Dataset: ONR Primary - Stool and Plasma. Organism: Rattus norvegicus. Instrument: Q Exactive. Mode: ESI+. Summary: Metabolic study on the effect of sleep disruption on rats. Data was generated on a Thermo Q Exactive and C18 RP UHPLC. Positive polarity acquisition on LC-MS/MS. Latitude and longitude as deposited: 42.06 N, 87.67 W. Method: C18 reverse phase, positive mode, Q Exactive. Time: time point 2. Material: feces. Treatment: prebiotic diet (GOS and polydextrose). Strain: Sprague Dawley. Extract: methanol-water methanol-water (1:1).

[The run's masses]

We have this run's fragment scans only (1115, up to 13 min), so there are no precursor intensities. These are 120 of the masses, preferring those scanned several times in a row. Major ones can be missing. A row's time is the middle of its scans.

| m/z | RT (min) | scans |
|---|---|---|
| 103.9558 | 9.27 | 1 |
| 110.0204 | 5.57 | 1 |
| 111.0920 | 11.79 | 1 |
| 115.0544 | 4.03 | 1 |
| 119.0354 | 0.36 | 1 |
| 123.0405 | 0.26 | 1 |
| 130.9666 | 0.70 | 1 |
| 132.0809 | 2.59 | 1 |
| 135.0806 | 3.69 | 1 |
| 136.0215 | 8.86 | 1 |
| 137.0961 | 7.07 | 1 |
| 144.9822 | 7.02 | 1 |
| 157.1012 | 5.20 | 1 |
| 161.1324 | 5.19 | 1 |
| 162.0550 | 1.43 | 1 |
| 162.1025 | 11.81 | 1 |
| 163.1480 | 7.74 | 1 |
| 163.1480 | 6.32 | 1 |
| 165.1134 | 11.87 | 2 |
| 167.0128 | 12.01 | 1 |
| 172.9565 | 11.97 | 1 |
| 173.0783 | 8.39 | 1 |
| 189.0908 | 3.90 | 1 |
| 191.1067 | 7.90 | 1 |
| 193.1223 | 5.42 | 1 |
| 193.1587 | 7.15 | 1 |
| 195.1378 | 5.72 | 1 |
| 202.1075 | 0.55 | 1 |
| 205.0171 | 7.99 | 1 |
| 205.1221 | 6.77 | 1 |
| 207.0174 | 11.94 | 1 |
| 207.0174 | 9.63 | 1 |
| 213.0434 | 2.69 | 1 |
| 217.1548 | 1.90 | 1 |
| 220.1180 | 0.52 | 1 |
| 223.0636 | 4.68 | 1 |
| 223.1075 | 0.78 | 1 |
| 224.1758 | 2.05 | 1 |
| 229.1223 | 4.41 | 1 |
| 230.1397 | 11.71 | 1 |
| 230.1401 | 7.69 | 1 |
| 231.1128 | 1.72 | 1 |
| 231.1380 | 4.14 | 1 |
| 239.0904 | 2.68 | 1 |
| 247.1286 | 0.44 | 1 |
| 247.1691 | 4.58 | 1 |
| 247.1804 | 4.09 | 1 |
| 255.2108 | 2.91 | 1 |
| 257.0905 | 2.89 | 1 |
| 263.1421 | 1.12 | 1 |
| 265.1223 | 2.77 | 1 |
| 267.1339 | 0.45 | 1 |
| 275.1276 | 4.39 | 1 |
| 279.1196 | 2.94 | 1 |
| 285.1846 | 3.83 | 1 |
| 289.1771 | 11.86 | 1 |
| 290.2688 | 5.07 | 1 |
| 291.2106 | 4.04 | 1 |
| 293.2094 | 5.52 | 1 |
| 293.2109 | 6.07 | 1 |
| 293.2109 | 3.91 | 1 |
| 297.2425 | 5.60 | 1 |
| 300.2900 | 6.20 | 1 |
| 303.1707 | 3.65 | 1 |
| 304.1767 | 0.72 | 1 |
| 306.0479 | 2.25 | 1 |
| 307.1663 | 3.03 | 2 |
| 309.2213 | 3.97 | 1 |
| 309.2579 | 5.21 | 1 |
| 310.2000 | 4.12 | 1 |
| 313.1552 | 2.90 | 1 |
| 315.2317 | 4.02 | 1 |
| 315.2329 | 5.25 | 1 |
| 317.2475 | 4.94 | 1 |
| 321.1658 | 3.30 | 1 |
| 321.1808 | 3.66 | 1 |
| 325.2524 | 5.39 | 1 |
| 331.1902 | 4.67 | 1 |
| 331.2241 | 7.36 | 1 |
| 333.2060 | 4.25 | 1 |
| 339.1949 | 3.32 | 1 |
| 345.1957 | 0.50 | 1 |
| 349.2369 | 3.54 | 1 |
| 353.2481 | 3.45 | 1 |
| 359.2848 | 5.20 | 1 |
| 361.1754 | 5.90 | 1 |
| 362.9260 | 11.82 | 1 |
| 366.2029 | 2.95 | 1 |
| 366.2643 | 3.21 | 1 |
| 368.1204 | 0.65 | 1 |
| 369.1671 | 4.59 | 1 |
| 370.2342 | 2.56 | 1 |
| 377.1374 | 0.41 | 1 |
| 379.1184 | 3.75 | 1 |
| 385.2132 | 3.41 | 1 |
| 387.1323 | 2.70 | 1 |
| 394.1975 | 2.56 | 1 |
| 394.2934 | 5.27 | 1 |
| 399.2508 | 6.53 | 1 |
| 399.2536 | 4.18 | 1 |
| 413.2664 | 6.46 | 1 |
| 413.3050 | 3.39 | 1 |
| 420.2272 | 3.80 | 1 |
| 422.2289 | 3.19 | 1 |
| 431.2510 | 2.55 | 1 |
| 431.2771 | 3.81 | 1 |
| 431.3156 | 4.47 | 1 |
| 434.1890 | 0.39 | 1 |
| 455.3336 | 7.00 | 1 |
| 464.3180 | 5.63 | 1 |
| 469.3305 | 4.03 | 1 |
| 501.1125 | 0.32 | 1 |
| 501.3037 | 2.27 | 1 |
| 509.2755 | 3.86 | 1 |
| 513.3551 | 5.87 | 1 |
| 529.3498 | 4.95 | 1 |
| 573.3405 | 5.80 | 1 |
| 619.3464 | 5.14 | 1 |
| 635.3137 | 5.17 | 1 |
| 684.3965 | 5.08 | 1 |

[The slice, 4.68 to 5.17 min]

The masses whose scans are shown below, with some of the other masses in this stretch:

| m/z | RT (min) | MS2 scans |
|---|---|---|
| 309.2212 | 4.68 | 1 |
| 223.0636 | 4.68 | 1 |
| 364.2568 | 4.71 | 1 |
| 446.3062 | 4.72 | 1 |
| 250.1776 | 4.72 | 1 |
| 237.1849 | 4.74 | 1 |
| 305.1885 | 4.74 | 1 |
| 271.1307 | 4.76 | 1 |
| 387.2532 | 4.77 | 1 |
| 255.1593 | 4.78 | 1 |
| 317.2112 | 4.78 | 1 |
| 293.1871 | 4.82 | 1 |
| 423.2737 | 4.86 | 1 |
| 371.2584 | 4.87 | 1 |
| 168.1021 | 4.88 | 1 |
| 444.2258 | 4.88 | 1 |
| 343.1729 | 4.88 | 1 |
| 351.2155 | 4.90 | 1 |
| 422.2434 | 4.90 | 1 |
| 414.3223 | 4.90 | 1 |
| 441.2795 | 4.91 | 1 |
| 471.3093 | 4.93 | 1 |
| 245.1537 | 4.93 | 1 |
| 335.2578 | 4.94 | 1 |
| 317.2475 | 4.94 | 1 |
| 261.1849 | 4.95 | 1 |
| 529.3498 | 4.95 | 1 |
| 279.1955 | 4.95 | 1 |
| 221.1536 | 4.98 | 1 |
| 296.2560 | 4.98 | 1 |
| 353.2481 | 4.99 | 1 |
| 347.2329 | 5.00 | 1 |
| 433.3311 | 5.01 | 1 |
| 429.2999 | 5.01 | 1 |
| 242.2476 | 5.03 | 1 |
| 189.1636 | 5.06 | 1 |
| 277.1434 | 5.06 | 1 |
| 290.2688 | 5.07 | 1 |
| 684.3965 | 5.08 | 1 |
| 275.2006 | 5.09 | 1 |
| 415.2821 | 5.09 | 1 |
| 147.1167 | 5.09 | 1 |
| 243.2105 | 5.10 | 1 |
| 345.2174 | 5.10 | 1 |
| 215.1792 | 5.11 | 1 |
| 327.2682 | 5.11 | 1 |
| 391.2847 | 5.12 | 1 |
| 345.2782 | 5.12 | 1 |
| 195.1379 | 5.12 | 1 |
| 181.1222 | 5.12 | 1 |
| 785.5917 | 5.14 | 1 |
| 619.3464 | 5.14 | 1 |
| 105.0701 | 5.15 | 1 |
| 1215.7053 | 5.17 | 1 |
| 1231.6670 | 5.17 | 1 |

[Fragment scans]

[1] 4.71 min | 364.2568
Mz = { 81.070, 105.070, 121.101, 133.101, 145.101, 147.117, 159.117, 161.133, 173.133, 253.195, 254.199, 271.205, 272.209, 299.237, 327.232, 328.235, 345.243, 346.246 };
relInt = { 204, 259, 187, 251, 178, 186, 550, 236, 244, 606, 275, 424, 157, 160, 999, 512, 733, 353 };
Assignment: Ion C22H35O4+, likely [M+H]+ of C22H34O4; structure open. Estimated probability 0.74. Class: Steroids and steroid derivatives. What was isolated is the M+1 isotope of that ion.

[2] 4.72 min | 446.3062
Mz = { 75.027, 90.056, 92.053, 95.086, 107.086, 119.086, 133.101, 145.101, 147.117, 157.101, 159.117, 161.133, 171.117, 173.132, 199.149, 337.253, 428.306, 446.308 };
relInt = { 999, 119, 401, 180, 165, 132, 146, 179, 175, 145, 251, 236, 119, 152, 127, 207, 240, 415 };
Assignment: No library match. Formula: undetermined. Low-mass fragments fit 171.117 C13H15+, 161.133 C12H17+, 159.117 C12H15+, 157.101 C12H13+, 147.117 C11H15+, 145.101 C11H13+, 133.101 C10H13+, 119.086 C9H11+, 107.086 C8H11+, 95.086 C7H11+, 90.056 C3H8NO2+.

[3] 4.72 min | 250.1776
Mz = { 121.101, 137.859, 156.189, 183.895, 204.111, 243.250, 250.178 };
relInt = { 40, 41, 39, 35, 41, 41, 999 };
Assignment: Ion formula C13H25NNaO2+; adduct and structure open. Another ion of the same compound would help confirm this.

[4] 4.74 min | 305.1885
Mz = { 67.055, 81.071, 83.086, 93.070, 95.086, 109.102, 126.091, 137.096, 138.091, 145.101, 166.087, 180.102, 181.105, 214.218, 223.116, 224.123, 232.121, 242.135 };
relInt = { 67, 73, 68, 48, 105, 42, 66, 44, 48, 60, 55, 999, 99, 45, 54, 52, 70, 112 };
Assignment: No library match. Formula: undetermined. Low-mass fragments fit 166.087 C9H12NO2+, 126.091 C7H12NO+, 95.086 C7H11+, 83.086 C6H11+.

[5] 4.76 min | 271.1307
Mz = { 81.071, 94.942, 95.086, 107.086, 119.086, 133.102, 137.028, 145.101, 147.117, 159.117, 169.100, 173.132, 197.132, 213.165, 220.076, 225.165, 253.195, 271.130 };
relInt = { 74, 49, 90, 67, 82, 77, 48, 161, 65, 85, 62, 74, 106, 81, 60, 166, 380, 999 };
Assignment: Ion formula C15H20NaO3+; adduct and structure open. Another ion of the same compound would help confirm this.

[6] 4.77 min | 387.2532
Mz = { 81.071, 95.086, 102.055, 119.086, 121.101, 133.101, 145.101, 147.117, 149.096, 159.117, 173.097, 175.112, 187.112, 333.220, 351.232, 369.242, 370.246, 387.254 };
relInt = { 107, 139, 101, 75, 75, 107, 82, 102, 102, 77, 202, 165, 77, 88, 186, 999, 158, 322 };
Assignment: Ion C24H35O4+, likely [M+H]+ of C24H34O4; structure open. Estimated probability 0.87. Class: Steroids and steroid derivatives.
Peaks:
81.071 C6H9+
95.086 C7H11+
119.086 C9H11+
121.101 C9H13+
133.101 C10H13+
145.101 C11H13+
147.117 C11H15+
149.096 C10H13O+
159.117 C12H15+
173.097 C12H13O+
175.112 C12H15O+
187.112 C13H15O+
351.232 C24H31O2+
369.242 C24H33O3+
387.254 precursor

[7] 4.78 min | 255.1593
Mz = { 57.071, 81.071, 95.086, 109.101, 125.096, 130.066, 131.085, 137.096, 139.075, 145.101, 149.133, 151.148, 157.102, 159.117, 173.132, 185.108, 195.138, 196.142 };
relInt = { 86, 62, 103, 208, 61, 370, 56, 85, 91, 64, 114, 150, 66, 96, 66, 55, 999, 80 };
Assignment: Ion C14H23O4+, likely [M+H]+ of C14H22O4; structure open. This scan alone may not settle the call. Estimated probability 0.85.
Peaks:
57.071 C4H9+
81.071 C6H9+
95.086 C7H11+
109.101 C8H13+
125.096 C8H13O+
131.085 C10H11+
137.096 C9H13O+
139.075 C8H11O2+
145.101 C11H13+
149.133 C11H17+
151.148 C11H19+
157.102 C12H13+
159.117 C12H15+
195.138 C12H19O2+

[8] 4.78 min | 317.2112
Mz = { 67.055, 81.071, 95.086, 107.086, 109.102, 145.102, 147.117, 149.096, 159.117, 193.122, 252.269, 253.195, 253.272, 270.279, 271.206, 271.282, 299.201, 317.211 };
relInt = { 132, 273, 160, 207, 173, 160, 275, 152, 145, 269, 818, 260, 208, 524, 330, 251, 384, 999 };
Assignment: Ion formula C20H29O3+; adduct and structure open. Estimated probability 1.00.
Possible structures (probability):
CC(C)(O)c1ccc2c(c1)CCC1C(C)(C(=O)O)CCCC21C as [M+H]+: 0.09
12-hydroxy-kaura-9(11),16-dien-18-oic acid, C=C1CC23CCC4C(C)(C(=O)O)CCCC4(C)C2=CC(O)C1C3 as [M+H]+: 0.06
CC(C)C1(O)C=C2C(=O)CC3C(C)(C(=O)O)CCCC3(C)C2CC1 as [M+H-H2O]+: 0.05
CC(C)c1ccc2c(c1)C(O)CC1C(C)(C(=O)O)CCCC21C as [M+H]+: 0.03
not listed: 0.77
Peaks:
67.055 C5H7+
81.071 C6H9+
95.086 C7H11+
107.086 C8H11+
109.102 C8H13+
145.102 C11H13+
147.117 C11H15+
149.096 C10H13O+
159.117 C12H15+
193.122 C12H17O2+
253.195 C19H25+
271.206 C19H27O+
299.201 C20H27O2+
317.211 precursor

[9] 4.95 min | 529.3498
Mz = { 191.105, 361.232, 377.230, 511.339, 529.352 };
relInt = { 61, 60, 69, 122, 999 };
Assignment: Ion C30H50NaO6+, likely [M+Na]+ of C30H50O6; structure open. Estimated probability 0.98. Class: Prenol lipids.
Peaks:
191.105 C10H16NaO2+
377.230 C20H34NaO5+
511.339 C30H48NaO5+
529.352 precursor

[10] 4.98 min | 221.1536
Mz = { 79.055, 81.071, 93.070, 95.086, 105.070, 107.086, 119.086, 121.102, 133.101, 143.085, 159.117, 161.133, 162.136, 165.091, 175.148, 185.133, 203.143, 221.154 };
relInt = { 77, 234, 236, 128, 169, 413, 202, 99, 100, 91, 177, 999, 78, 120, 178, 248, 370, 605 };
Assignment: Ion formula C14H21O2+; adduct and structure open. Estimated probability 1.00.
Peaks:
79.055 C6H7+
81.071 C6H9+
93.070 C7H9+
95.086 C7H11+
105.070 C8H9+
107.086 C8H11+
119.086 C9H11+
121.102 C9H13+
133.101 C10H13+
143.085 C11H11+
159.117 C12H15+
161.133 C12H17+
165.091 C10H13O2+
175.148 C13H19+
185.133 C14H17+
203.143 C14H19O+
221.154 precursor

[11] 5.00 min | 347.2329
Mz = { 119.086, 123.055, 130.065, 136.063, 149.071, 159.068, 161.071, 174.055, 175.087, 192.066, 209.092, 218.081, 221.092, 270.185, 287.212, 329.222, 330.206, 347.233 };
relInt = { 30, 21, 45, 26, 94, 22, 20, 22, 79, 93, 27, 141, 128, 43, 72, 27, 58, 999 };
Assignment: Ion C20H31N2O3+, likely [M+H]+ of C20H30N2O3; structure open. Estimated probability 0.90.
Peaks:
119.086 C9H11+
123.055 C6H7N2O+
130.065 C9H8N+
136.063 C7H8N2O+•
149.071 C8H9N2O+
159.068 C10H9NO+•
161.071 C9H9N2O+
174.055 C10H8NO2+
175.087 C10H11N2O+
192.066 C10H10NO3+
209.092 C10H13N2O3+
218.081 C12H12NO3+
221.092 C11H13N2O3+
270.185 C18H24NO+
287.212 C18H27N2O+
329.222 C20H29N2O2+
330.206 C20H28NO3+
347.233 precursor

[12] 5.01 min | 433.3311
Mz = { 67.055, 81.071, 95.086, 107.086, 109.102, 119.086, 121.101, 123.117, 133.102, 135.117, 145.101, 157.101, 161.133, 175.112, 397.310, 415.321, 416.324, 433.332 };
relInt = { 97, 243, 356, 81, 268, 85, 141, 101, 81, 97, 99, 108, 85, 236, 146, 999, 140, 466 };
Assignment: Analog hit: cholestan-6-oxo-3,5-diol (LMST01010126) | CC(C)CCCC(C)C1CCC2C3CC(=O)C4(O)CC(O)CCC4(C)C3CCC12C | [M+H-H2O]+ | delta +31.9898 | +O2. Ion formula C27H45O4+. Suggests two more oxygens. The formula is firmer than the structure.
Peaks:
67.055 C5H7+
81.071 C6H9+
95.086 C7H11+
107.086 C8H11+
109.102 C8H13+
119.086 C9H11+
121.101 C9H13+
123.117 C9H15+
133.102 C10H13+
135.117 C10H15+
145.101 C11H13+
157.101 C12H13+
161.133 C12H17+
175.112 C12H15O+
397.310 C27H41O2+
415.321 C27H43O3+
433.332 precursor

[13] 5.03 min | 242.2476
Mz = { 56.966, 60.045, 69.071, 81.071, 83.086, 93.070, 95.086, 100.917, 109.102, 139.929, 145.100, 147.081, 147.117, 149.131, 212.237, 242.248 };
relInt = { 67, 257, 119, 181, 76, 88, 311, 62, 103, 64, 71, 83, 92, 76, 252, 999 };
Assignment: Ion formula C15H32NO+; adduct and structure open. Estimated probability 1.00.
Possible structures for C15H31NO [M+H]+ (probability):
2-aminopentadec-4-en-1-ol, CCCCCCCCCCC=CCC(N)CO: 0.40
2-oxopentadecanylammonium chloride, CCCCCCCCCCCCCC(=O)CN: 0.04
not listed: 0.56
Peaks:
60.045 C2H6NO+
69.071 C5H9+
81.071 C6H9+
83.086 C6H11+
93.070 C7H9+
95.086 C7H11+
109.102 C8H13+
212.237 C14H30N+
242.248 precursor

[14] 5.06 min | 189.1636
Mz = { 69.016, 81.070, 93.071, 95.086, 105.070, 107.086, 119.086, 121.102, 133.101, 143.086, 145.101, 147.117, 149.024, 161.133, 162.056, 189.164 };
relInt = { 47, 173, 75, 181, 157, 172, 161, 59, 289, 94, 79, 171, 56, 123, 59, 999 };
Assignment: Ion formula C14H21+; adduct and structure open. Estimated probability 1.00.
Peaks:
81.070 C6H9+
93.071 C7H9+
95.086 C7H11+
105.070 C8H9+
107.086 C8H11+
119.086 C9H11+
121.102 C9H13+
133.101 C10H13+
145.101 C11H13+
147.117 C11H15+
161.133 C12H17+
189.164 precursor

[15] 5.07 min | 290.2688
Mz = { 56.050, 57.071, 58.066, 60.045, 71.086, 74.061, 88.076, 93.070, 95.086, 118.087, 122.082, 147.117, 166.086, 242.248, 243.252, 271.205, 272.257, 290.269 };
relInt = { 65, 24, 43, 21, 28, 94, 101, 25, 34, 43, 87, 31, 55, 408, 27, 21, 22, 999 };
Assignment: Ion formula C16H36NO3+; adduct and structure open. Estimated probability 0.99. Class: Organonitrogen compounds.
Peaks:
56.050 C3H6N+
57.071 C4H9+
58.066 C3H8N+
60.045 C2H6NO+
71.086 C5H11+
74.061 C3H8NO+
88.076 C4H10NO+
93.070 C7H9+
95.086 C7H11+
118.087 C5H12NO2+
122.082 C4H12NO3+
147.117 C11H15+
242.248 C15H32NO+
290.269 precursor

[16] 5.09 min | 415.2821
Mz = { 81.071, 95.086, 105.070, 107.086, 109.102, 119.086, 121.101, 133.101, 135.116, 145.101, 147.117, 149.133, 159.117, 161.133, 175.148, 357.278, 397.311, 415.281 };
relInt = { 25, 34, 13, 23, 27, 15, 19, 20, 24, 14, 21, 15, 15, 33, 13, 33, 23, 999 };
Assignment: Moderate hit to Deoxycholic acid, CC(CCC(=O)O)C1CCC2C3CCC4CC(O)CCC4(C)C3CC(O)C12C; C24H40O4 as [M+Na]+. The formula is firmer than the structure. Class: Lipids and lipid-like molecules / Steroids and steroid derivatives.
Peaks:
81.071 C6H9+
95.086 C7H11+
105.070 C8H9+
107.086 C8H11+
109.102 C8H13+
119.086 C9H11+
121.101 C9H13+
133.101 C10H13+
135.116 C10H15+
145.101 C11H13+
147.117 C11H15+
149.133 C11H17+
159.117 C12H15+
161.133 C12H17+
175.148 C13H19+
357.278 C24H37O2+
415.281 precursor

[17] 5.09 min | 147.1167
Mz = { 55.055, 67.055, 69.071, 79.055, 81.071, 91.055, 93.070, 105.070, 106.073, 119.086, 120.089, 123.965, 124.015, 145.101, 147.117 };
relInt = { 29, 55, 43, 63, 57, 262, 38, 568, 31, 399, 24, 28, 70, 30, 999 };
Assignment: Ion formula C11H15+; adduct and structure open. Estimated probability 1.00.
Peaks:
55.055 C4H7+
67.055 C5H7+
69.071 C5H9+
79.055 C6H7+
81.071 C6H9+
91.055 C7H7+
93.070 C7H9+
105.070 C8H9+
119.086 C9H11+
147.117 precursor

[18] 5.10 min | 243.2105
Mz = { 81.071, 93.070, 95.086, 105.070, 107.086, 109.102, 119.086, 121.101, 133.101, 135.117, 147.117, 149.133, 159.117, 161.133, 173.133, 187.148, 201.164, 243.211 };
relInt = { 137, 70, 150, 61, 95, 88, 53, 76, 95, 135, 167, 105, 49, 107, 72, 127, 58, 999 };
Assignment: Ion formula C18H27+; adduct and structure open. Estimated probability 1.00.
Peaks:
81.071 C6H9+
93.070 C7H9+
95.086 C7H11+
105.070 C8H9+
107.086 C8H11+
109.102 C8H13+
119.086 C9H11+
121.101 C9H13+
133.101 C10H13+
135.117 C10H15+
147.117 C11H15+
149.133 C11H17+
159.117 C12H15+
161.133 C12H17+
173.133 C13H17+
187.148 C14H19+
201.164 C15H21+
243.211 precursor

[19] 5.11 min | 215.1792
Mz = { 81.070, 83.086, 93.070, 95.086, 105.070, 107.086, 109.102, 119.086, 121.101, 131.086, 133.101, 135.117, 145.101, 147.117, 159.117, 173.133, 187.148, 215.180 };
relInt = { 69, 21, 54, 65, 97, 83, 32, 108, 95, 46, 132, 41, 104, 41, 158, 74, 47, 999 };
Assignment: Ion formula C16H23+; adduct and structure open. Possibly formed in the source. Estimated probability 1.00.
Peaks:
81.070 C6H9+
83.086 C6H11+
93.070 C7H9+
95.086 C7H11+
105.070 C8H9+
107.086 C8H11+
109.102 C8H13+
119.086 C9H11+
121.101 C9H13+
131.086 C10H11+
133.101 C10H13+
135.117 C10H15+
145.101 C11H13+
147.117 C11H15+
159.117 C12H15+
173.133 C13H17+
187.148 C14H19+
215.180 precursor

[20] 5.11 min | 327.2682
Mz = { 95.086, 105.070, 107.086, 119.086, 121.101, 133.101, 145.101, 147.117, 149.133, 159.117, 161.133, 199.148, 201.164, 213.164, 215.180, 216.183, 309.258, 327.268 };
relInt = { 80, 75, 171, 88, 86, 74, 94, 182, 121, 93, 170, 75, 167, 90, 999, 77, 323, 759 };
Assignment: Ion formula C23H35O+; adduct and structure open. Estimated probability 1.00. Class: Steroids and steroid derivatives.
Peaks:
95.086 C7H11+
105.070 C8H9+
107.086 C8H11+
119.086 C9H11+
121.101 C9H13+
133.101 C10H13+
145.101 C11H13+
147.117 C11H15+
149.133 C11H17+
159.117 C12H15+
161.133 C12H17+
199.148 C15H19+
201.164 C15H21+
213.164 C16H21+
215.180 C16H23+
309.258 C23H33+
327.268 precursor

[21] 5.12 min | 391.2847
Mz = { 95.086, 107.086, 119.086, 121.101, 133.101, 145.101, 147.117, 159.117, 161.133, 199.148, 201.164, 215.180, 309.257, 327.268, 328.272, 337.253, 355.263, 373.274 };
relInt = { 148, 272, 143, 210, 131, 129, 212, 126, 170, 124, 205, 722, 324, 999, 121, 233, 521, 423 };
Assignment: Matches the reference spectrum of 12-Ketolithocholic acid. Formula C24H38O4, ion [M+H]+, structure CC(CCC(=O)O)C1CCC2C3CCC4CC(O)CCC4(C)C3CC(=O)C12C.
Peaks:
95.086 C7H11+
107.086 C8H11+
119.086 C9H11+
121.101 C9H13+
133.101 C10H13+
145.101 C11H13+
147.117 C11H15+
159.117 C12H15+
161.133 C12H17+
199.148 C15H19+
201.164 C15H21+
215.180 C16H23+
309.257 C23H33+
327.268 C23H35O+
337.253 C24H33O+
355.263 C24H35O2+
373.274 C24H37O3+

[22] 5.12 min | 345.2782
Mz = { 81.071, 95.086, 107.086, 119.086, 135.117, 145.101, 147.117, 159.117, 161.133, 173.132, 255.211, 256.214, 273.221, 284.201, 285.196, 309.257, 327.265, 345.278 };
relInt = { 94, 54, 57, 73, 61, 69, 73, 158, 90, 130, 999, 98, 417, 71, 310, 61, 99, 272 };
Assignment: Ion formula C23H37O2+; adduct and structure open. Estimated probability 0.99. Class: Steroids and steroid derivatives.
Possible structures for C23H36O2 [M+H]+ (probability):
CC(=O)C(C)C1CCC2C3CC=C4CC(O)CCC4(C)C3CCC12C: 0.19
not listed: 0.81
Peaks:
81.071 C6H9+
95.086 C7H11+
107.086 C8H11+
119.086 C9H11+
135.117 C10H15+
145.101 C11H13+
147.117 C11H15+
159.117 C12H15+
161.133 C12H17+
173.132 C13H17+
255.211 C19H27+
273.221 C19H29O+
345.278 precursor

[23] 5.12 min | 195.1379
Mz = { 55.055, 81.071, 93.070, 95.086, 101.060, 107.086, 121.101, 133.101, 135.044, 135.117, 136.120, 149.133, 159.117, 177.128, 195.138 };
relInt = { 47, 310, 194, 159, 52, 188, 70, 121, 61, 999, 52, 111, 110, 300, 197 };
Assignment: Ion formula C12H19O2+; adduct and structure open. Estimated probability 1.00. Class: Lactones.
Peaks:
55.055 C4H7+
81.071 C6H9+
93.070 C7H9+
95.086 C7H11+
101.060 C5H9O2+
107.086 C8H11+
121.101 C9H13+
133.101 C10H13+
135.117 C10H15+
149.133 C11H17+
159.117 C12H15+
177.128 C12H17O+
195.138 precursor

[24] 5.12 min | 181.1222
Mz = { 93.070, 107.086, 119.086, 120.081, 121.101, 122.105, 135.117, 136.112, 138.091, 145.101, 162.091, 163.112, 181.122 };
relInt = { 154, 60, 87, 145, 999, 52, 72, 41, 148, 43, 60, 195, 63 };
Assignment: Level 4: C11H17O2+.
Peaks:
93.070 C7H9+
107.086 C8H11+
119.086 C9H11+
121.101 C9H13+
135.117 C10H15+
145.101 C11H13+
163.112 C11H15O+
181.122 precursor

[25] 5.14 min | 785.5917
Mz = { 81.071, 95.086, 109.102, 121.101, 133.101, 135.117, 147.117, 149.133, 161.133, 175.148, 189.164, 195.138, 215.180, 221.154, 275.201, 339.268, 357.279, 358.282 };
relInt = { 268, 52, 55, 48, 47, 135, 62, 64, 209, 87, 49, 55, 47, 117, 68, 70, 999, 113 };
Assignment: Elutes with scan 16, and the two masses fit one molecule, C24H40O4, as [M+Na]+ there and [2M+H]+ here. So this ion is probably C48H81O8+.
Peaks:
81.071 C6H9+
95.086 C7H11+
109.102 C8H13+
121.101 C9H13+
133.101 C10H13+
135.117 C10H15+
147.117 C11H15+
149.133 C11H17+
161.133 C12H17+
175.148 C13H19+
189.164 C14H21+
195.138 C12H19O2+
215.180 C16H23+
221.154 C14H21O2+
275.201 C18H27O2+
339.268 C24H35O+
357.279 C24H37O2+

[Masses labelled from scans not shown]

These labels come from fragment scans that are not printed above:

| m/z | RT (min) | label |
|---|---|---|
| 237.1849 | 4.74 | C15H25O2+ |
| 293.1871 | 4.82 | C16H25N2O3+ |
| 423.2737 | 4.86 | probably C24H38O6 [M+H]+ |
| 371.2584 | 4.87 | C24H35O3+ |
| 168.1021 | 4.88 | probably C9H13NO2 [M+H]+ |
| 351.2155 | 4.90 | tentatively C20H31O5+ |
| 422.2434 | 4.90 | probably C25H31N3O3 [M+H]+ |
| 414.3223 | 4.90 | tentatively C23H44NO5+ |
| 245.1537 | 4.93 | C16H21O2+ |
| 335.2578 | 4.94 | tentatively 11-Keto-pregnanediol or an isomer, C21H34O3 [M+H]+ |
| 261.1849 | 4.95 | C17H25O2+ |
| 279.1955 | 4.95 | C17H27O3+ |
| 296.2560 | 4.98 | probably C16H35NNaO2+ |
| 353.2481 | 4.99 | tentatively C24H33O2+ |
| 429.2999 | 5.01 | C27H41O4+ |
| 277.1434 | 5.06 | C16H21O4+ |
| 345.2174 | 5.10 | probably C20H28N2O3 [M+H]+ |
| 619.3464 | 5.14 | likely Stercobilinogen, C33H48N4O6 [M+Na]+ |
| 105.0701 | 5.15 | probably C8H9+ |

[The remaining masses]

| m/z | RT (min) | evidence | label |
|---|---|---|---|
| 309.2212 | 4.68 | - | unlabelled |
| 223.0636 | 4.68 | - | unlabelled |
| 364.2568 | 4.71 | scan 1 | perhaps an isotope peak of C22H35O4+ |
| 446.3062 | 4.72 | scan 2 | unlabelled |
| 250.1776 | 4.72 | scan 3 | probably C13H25NNaO2+ |
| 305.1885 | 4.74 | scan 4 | unlabelled |
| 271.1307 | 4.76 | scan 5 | probably C15H20NaO3+ |
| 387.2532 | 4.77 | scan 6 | probably C24H34O4 [M+H]+ |
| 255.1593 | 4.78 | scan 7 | probably C14H22O4 [M+H]+ |
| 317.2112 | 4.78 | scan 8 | C20H29O3+ |
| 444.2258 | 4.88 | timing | probably [M+Na]+ of the molecule that gives 422.2434 (C25H31N3O3) |
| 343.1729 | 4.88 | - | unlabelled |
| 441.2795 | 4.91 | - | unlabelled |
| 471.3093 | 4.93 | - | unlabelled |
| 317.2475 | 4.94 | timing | probably [M+H-H2O]+ of the molecule that gives 335.2578 (tentatively 11-Keto-pregnanediol or an isomer) |
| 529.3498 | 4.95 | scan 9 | probably C30H50O6 [M+Na]+ |
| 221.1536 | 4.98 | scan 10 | C14H21O2+ |
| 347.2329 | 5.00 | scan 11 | probably C20H30N2O3 [M+H]+ |
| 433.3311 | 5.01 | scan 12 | C27H45O4+ |
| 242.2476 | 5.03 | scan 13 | C15H32NO+ |
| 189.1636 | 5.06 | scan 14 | C14H21+ |
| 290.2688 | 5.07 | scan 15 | C16H36NO3+ |
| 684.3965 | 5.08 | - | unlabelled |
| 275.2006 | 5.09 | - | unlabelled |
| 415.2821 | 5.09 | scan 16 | tentatively Deoxycholic acid or an isomer, C24H40O4 [M+Na]+ |
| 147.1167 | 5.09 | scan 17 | C11H15+ |
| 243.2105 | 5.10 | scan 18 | C18H27+ |
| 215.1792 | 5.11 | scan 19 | C16H23+ |
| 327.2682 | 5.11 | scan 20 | C23H35O+ |
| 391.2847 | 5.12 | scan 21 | putatively 12-Ketolithocholic acid, C24H38O4 [M+H]+ |
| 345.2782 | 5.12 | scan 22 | C23H37O2+ |
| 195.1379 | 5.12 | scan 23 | C12H19O2+ |
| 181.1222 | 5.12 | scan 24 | C11H17O2+ |
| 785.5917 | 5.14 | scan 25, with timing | probably [2M+H]+ of the molecule that gives 415.2821 (tentatively Deoxycholic acid or an isomer) |
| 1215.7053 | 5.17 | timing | probably [2M+Na]+ of the molecule that gives 619.3464 (likely Stercobilinogen) |
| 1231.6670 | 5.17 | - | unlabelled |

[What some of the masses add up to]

- At 4.90 min, 2 masses probably come from one molecule, C25H31N3O3: 422.2434 [M+H]+ and 444.2258 [M+Na]+.
- At 4.94 min, 2 masses probably come from one molecule, tentatively 11-Keto-pregnanediol or an isomer (C21H34O3): 335.2578 [M+H]+ and 317.2475 [M+H-H2O]+.
- At 5.09 min, 2 masses probably come from one molecule, tentatively Deoxycholic acid or an isomer (C24H40O4): 415.2821 [M+Na]+ and 785.5917 [2M+H]+.
- At 5.14 min, 2 masses probably come from one molecule, likely Stercobilinogen (C33H48N4O6): 619.3464 [M+Na]+ and 1215.7053 [2M+Na]+.